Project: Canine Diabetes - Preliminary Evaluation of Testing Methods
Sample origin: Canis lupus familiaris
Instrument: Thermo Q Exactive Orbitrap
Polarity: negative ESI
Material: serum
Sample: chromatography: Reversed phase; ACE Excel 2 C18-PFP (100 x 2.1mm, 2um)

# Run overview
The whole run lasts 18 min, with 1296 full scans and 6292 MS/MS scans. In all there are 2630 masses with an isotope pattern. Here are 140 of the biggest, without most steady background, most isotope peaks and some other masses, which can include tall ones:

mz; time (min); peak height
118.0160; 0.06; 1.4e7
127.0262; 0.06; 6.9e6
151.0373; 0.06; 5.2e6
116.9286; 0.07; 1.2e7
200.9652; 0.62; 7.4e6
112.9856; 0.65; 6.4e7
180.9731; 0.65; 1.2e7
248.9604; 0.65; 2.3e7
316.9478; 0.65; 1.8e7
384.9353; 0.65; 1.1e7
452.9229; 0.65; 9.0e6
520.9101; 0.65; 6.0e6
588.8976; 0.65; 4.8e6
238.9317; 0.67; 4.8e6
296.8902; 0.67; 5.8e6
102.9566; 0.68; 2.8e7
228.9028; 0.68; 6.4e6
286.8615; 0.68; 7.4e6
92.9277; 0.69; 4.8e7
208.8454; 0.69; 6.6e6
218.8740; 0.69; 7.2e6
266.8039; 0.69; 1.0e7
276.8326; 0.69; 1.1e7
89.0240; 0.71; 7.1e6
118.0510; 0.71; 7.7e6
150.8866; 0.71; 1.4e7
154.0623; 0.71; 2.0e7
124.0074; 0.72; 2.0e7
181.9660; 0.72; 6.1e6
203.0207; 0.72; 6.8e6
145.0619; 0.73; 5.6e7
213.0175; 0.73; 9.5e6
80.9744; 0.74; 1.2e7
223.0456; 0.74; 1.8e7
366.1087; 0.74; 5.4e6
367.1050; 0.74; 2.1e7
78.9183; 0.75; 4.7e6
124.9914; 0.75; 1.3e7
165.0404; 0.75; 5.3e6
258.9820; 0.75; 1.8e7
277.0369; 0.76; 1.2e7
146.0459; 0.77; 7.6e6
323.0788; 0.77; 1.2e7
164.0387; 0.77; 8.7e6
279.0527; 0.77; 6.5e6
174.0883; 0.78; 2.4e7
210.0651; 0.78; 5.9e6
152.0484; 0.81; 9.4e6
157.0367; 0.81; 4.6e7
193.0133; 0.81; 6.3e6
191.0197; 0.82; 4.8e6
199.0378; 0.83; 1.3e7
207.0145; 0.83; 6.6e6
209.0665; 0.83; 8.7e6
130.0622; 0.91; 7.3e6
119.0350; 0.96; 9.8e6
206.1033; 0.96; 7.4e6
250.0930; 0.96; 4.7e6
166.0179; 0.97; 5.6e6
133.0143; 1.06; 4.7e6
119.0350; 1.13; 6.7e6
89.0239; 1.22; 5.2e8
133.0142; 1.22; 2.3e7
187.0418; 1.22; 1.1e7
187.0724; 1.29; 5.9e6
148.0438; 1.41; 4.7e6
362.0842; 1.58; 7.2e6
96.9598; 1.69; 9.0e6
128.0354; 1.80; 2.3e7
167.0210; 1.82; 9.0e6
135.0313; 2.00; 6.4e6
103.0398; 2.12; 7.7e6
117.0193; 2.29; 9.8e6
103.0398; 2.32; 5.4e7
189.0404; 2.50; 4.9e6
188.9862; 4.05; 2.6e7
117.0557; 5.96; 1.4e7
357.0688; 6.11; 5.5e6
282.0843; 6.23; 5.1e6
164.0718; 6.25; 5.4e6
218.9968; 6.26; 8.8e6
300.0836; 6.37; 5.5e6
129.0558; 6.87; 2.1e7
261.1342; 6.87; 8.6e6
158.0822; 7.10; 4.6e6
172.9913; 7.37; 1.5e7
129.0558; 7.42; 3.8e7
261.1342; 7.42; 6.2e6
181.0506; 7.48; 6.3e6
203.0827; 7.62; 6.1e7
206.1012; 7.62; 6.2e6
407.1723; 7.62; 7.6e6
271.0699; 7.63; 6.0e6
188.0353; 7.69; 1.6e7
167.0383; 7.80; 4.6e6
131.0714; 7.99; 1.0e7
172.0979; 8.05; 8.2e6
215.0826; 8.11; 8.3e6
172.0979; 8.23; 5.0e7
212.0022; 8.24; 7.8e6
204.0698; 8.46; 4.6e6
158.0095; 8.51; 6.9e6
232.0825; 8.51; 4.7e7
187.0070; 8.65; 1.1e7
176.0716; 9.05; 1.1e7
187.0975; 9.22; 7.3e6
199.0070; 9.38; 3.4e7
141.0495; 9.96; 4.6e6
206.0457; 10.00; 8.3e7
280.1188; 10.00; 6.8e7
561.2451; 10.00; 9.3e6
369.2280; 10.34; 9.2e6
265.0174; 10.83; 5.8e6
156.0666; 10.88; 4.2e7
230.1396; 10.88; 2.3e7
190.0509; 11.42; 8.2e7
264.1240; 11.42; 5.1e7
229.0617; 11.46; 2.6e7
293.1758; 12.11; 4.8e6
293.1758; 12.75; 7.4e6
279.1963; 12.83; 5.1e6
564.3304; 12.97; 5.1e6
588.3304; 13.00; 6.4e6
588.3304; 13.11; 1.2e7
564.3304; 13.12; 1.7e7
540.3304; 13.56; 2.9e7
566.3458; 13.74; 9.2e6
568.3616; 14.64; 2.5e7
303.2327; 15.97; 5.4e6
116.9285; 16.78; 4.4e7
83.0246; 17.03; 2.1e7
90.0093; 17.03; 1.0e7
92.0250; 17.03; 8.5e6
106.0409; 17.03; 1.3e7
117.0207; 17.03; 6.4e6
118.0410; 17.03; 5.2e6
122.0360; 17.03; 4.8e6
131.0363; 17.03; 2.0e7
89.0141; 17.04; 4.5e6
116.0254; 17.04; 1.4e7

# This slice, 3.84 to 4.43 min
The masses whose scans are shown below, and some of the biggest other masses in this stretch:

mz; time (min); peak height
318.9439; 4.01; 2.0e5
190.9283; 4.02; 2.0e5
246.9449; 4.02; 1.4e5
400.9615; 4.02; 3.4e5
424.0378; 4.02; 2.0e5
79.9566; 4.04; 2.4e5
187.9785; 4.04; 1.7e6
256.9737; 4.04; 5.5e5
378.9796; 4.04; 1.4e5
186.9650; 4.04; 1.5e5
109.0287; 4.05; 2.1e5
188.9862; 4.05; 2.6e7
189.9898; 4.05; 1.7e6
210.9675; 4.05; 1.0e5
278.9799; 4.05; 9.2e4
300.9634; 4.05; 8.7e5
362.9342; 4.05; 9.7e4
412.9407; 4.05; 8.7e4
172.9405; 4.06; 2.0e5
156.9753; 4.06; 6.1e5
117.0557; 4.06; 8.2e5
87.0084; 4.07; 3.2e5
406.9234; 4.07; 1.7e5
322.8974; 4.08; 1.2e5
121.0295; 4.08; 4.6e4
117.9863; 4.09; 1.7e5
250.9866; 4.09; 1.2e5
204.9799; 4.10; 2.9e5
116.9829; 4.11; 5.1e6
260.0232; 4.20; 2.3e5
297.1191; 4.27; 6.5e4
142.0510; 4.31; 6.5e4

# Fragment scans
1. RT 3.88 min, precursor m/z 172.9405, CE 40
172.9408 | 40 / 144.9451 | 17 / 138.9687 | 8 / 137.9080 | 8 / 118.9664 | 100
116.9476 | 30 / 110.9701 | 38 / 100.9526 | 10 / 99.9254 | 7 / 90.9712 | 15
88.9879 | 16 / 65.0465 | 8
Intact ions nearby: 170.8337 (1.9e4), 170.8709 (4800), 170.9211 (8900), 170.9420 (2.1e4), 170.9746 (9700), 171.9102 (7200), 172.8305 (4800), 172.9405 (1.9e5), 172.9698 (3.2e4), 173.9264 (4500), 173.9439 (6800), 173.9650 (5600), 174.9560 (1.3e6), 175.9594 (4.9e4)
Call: Likely inorganic or metal-containing ion.

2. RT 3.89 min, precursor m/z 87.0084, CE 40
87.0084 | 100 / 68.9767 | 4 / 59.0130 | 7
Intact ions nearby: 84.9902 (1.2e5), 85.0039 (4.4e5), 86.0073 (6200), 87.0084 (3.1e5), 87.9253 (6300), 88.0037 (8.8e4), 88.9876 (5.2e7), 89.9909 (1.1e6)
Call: Best ion formula, uncertain: C3H3O3-. This ion alone may not settle the call.
Assigned peaks:
- m/z 59.0130 C2H3O2- (loss of CO)
- m/z 87.0084 C3H3O3- precursor

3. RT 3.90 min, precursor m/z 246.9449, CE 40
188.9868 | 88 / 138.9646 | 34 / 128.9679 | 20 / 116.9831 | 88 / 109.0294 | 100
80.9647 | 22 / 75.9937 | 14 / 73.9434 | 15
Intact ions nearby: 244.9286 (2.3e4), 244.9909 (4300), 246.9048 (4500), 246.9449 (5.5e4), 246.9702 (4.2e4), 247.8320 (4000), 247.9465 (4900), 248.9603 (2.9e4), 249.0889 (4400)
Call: Likely inorganic or metal-containing ion.

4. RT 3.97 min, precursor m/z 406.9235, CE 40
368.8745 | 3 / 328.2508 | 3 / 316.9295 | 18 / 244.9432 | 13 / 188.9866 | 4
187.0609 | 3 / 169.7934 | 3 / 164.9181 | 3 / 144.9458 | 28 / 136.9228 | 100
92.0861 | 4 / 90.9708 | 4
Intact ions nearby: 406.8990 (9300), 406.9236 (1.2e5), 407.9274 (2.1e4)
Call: Likely inorganic or metal-containing ion.

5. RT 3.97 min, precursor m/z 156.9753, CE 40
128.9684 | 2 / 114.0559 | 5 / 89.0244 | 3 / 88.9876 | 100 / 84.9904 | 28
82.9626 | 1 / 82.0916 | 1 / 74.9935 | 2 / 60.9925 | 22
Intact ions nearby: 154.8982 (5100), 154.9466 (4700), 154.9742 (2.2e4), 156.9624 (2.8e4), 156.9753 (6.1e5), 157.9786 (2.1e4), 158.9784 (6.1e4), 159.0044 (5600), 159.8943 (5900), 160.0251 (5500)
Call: Probably not a sample metabolite as such: magnesium adduct ion, MgC5H2O3Na-.

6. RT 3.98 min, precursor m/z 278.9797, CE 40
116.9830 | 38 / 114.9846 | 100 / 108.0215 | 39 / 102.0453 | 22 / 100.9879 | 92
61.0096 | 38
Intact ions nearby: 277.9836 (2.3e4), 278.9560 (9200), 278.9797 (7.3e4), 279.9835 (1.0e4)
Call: Likely inorganic or metal-containing ion.

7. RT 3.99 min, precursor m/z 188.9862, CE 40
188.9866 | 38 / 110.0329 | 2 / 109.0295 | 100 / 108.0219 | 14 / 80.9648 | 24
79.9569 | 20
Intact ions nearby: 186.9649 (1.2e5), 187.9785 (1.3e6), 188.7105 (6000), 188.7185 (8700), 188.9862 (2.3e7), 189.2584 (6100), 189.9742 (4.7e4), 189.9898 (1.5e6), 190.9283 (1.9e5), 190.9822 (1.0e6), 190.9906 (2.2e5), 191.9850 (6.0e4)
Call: The ion is C6H5O5S-.
Assigned peaks:
- m/z 80.9648 HO3S-
- m/z 108.0219 C6H4O2-•
- m/z 109.0295 C6H5O2- (loss of SO3)
- m/z 188.9866 C6H5O5S- precursor

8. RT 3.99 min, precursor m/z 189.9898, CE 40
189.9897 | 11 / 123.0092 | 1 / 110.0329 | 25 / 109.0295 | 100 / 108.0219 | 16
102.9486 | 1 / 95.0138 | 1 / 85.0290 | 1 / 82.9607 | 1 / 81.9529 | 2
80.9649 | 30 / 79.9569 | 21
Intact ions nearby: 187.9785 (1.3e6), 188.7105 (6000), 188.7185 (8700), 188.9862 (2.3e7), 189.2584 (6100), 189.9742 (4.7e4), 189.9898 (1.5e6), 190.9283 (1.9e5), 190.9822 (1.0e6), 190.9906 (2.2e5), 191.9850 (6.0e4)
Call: The ion is C6H5O5S-. The selected precursor is its M+1 isotope peak.

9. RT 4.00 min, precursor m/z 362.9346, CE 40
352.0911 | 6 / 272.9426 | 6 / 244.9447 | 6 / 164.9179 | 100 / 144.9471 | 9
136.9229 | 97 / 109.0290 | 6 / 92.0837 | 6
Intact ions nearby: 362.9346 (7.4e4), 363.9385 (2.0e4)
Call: Likely inorganic or metal-containing ion.

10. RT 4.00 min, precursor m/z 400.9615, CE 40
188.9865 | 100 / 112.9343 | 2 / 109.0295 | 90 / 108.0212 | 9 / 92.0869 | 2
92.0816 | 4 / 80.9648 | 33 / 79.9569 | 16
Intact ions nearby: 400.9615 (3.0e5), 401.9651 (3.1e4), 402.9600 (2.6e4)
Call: Appears at about the same time as scan 7, and the two masses fit one molecule, C6H6O5S, as [M-H]- there and [2M+Na-2H]- here. From this scan alone: Likely inorganic or metal-containing ion.

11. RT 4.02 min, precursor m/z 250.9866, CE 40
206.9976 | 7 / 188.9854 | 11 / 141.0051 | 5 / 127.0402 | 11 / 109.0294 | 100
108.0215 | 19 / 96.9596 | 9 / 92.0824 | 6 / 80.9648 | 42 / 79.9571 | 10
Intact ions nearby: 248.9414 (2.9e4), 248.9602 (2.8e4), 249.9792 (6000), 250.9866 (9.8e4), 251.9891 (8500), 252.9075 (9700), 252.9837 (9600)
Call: The ion is C7H7O8S-.
Assigned peaks:
- m/z 80.9648 HO3S-
- m/z 96.9596 HO4S-
- m/z 108.0215 C6H4O2-•
- m/z 109.0294 C6H5O2-
- m/z 127.0402 C6H7O3-
- m/z 188.9854 C6H5O5S- (loss of CH2O3)
- m/z 206.9976 C6H7O6S- (loss of CO2)

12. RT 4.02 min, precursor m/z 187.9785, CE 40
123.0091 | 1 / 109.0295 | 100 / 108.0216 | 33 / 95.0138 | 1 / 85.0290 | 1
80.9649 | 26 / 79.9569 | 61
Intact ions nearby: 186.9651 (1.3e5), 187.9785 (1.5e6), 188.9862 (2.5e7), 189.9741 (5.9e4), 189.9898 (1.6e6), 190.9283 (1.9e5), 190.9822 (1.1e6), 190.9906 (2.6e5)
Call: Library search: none. No confident formula. Mass differences fit SO3 to 108.0216.

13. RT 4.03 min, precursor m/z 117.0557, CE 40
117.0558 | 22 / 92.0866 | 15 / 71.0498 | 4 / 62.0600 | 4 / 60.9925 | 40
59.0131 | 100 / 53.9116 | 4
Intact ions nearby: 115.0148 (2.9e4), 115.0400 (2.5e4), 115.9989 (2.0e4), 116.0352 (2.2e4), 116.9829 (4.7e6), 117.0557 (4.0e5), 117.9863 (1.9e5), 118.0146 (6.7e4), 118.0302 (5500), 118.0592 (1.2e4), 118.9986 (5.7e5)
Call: The ion is C5H9O3-.
Assigned peaks:
- m/z 59.0131 C2H3O2- (loss of C3H6O)
- m/z 60.9925 CHO3- (loss of C4H8)
- m/z 71.0498 C4H7O- (loss of CH2O2)
- m/z 117.0558 C5H9O3- precursor

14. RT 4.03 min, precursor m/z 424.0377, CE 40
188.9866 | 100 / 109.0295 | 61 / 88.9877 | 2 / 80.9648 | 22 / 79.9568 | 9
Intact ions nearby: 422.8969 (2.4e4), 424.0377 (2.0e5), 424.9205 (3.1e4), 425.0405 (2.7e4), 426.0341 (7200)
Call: Likely inorganic or metal-containing ion.

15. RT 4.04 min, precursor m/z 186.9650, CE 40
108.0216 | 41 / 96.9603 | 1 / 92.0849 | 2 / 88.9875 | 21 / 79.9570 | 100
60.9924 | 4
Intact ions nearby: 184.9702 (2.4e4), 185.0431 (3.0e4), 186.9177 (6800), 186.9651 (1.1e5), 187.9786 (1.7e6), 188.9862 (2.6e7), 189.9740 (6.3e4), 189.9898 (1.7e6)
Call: Likely inorganic or metal-containing ion.

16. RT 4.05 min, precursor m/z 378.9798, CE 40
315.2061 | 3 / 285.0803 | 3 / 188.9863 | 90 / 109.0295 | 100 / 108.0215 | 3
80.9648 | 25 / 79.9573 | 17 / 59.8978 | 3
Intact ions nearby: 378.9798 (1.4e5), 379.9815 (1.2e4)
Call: Comes out with scan 7, and the two masses fit one molecule, C6H6O5S, as [M-H]- there and [2M-H]- here. From this scan alone: Possibly a dimer of the ion at 188.9863. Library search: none. Ranked ion formulas (unconfirmed): C12H11O10S2- 0.81. If right, neutral C12H12O10S2, [M-H]-. Under C12H11O10S2-: fragments: 188.9863 C6H5O5S-, 109.0295 C6H5O2-, 80.9648 HO3S-.

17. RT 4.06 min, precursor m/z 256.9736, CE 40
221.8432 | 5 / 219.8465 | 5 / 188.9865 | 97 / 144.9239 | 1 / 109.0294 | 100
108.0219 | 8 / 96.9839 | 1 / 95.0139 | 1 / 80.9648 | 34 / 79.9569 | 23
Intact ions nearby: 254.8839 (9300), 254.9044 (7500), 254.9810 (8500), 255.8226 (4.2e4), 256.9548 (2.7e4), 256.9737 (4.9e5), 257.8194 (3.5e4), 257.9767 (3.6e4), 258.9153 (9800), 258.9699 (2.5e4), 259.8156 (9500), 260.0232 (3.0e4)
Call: Comes out with scan 7, and the two masses fit one molecule, C6H6O5S, as [M-H]- there and [M-H+HCOONa]- here. The ion is then C7H6NaO7S-.
Assigned peaks:
- m/z 80.9648 HO3S-
- m/z 109.0294 C6H5O2-
- m/z 188.9865 C6H5O5S- (loss of CHNaO2)

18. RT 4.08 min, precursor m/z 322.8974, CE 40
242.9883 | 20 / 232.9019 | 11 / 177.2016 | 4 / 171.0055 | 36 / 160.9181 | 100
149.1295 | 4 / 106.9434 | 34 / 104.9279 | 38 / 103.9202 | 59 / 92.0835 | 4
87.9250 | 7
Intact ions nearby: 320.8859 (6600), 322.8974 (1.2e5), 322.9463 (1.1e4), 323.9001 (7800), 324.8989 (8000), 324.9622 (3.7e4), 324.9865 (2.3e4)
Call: Likely inorganic or metal-containing ion.

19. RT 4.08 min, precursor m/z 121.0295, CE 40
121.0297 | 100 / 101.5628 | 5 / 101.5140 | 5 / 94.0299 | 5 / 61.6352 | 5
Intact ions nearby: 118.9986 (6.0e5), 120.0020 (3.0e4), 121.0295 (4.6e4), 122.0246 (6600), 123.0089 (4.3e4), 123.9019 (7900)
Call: Best ion formula, uncertain: C7H5O2-. This scan alone may not settle the call.

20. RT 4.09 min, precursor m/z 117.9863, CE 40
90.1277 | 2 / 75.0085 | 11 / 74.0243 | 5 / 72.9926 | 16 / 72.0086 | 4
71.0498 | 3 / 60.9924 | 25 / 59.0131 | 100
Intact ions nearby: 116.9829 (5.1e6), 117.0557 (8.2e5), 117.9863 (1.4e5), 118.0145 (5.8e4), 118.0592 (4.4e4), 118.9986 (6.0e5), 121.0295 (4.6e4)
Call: The ion is C3HO5-. The selected precursor is its M+1 isotope peak.

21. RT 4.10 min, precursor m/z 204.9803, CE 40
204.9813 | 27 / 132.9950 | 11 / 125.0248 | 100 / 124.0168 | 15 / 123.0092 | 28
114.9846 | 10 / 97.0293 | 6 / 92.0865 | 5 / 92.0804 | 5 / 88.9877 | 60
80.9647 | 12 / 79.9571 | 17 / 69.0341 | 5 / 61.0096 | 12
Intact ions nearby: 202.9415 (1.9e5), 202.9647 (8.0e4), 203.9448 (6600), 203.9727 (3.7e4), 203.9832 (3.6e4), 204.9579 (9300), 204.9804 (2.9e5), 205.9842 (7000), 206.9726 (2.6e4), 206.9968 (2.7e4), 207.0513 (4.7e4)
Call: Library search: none. No confident formula.

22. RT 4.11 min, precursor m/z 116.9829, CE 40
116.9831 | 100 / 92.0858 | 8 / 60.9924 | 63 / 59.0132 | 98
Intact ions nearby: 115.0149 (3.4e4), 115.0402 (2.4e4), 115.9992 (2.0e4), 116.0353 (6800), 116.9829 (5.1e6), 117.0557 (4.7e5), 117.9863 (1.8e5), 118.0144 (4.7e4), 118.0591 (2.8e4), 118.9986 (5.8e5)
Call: The ion is C3HO5-.

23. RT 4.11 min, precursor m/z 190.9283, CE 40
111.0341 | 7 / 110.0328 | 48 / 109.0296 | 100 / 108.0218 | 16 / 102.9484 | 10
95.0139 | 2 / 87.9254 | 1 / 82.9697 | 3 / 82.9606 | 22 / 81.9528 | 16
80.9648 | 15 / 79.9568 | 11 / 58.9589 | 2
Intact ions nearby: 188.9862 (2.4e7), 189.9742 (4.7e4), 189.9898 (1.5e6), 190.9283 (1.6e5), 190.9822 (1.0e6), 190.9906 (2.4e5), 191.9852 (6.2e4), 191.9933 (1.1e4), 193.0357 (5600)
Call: Likely inorganic or metal-containing ion. This scan alone may not settle the call. The spectrum may be mixed.

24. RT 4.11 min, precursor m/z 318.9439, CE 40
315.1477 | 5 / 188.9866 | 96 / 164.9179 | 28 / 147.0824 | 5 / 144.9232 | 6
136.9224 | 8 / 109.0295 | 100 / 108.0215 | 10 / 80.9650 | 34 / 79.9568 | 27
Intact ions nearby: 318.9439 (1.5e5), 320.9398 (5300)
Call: Likely inorganic or metal-containing ion.

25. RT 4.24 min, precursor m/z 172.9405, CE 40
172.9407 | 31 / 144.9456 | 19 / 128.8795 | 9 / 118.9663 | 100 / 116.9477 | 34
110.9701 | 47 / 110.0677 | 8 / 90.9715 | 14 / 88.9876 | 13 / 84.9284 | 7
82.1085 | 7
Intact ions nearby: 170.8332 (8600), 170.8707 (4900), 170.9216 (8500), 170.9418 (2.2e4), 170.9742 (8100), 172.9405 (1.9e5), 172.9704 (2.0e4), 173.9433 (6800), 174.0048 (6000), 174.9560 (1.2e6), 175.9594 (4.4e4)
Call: Likely inorganic or metal-containing ion.

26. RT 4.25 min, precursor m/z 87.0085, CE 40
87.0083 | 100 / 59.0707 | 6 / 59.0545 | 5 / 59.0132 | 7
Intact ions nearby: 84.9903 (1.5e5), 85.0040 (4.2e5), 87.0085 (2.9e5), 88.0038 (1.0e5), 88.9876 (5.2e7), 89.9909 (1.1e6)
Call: Best ion formula, uncertain: C3H3O3-. This ion alone may not settle the call.

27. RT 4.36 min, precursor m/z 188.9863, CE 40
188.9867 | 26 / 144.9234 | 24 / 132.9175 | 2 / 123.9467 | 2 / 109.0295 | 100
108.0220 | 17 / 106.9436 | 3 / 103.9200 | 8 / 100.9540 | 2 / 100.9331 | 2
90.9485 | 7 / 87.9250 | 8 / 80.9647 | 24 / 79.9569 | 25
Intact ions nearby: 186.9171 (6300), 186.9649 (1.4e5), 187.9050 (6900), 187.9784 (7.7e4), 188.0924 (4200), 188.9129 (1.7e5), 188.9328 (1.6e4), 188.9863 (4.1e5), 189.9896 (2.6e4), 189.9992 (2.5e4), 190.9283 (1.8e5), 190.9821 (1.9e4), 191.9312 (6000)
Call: Ion C6H5O5S-, likely [M-H]- of C6H6O5S; structure open.
Assigned peaks:
- m/z 80.9647 HO3S-
- m/z 108.0220 C6H4O2-•
- m/z 109.0295 C6H5O2- (loss of SO3)
- m/z 188.9867 C6H5O5S- precursor
Candidates for C6H6O5S [M-H]-, with the chance of each:
- Quinol sulfate, O=S(=O)(O)Oc1ccc(O)cc1 (23%)
- 1-hydroxy-6-oxocyclohexa-2,4-diene-1-sulfonic acid, O=C1C=CC=CC1(O)S(=O)(=O)O (13%)
- Pyrocatechol sulfate, O=S(=O)(O)Oc1ccccc1O (9%)
- 2,5-dioxocyclohex-3-ene-1-sulfonic acid, O=C1C=CC(=O)C(S(=O)(=O)O)C1 (5%)
- 1-hydroxy-4-oxocyclohexa-2,5-diene-1-sulfonic acid, O=C1C=CC(O)(S(=O)(=O)O)C=C1 (3%)
- not listed (47%)

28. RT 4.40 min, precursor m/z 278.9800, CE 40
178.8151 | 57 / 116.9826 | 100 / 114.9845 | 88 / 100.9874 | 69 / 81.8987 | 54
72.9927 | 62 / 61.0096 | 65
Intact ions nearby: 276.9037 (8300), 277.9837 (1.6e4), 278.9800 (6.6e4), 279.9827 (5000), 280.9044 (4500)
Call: Likely inorganic or metal-containing ion.

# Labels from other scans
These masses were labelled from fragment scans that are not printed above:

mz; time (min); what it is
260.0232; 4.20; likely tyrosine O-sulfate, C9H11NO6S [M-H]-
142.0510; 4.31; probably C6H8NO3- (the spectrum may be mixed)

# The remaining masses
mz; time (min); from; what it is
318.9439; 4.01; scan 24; probably an inorganic or metal-containing ion
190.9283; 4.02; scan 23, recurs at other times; probably an inorganic or metal-containing ion (perhaps background, or a peak's tail)
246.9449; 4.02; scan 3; probably an inorganic or metal-containing ion
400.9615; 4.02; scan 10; probably an inorganic or metal-containing ion
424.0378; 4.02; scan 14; probably an inorganic or metal-containing ion
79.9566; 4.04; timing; probably an in-source fragment of the molecule that gives 256.9737 (C7H6NaO7S-)
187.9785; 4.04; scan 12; not assigned
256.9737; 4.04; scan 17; probably C7H6NaO7S-
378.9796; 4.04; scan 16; not assigned
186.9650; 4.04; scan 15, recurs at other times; probably an inorganic or metal-containing ion (perhaps background, or a peak's tail)
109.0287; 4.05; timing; probably an in-source fragment of the molecule that gives 256.9737 (C7H6NaO7S-)
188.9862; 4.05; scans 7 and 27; probably C6H6O5S [M-H]-
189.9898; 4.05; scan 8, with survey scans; probably an isotope peak of 188.9862
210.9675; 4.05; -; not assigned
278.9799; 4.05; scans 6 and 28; probably an inorganic or metal-containing ion
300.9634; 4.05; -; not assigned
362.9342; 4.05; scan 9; probably an inorganic or metal-containing ion
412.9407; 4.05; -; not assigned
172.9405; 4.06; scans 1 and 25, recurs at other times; probably an inorganic or metal-containing ion (perhaps background, or a peak's tail)
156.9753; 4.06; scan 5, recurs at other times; probably a magnesium adduct ion (perhaps background, or a peak's tail)
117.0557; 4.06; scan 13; C5H9O3-
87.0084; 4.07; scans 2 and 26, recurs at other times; tentatively C3H3O3- (perhaps background, or a peak's tail)
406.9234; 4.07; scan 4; probably an inorganic or metal-containing ion
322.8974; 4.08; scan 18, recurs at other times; probably an inorganic or metal-containing ion (perhaps background, or a peak's tail)
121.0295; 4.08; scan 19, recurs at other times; tentatively C7H5O2- (perhaps background, or a peak's tail)
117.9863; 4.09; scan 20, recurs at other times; perhaps an isotope peak of C3HO5- (perhaps background, or a peak's tail)
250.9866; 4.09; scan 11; C7H7O8S-
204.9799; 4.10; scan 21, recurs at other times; not assigned (perhaps background, or a peak's tail)
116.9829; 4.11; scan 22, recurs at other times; probably C3HO5- (perhaps background, or a peak's tail)
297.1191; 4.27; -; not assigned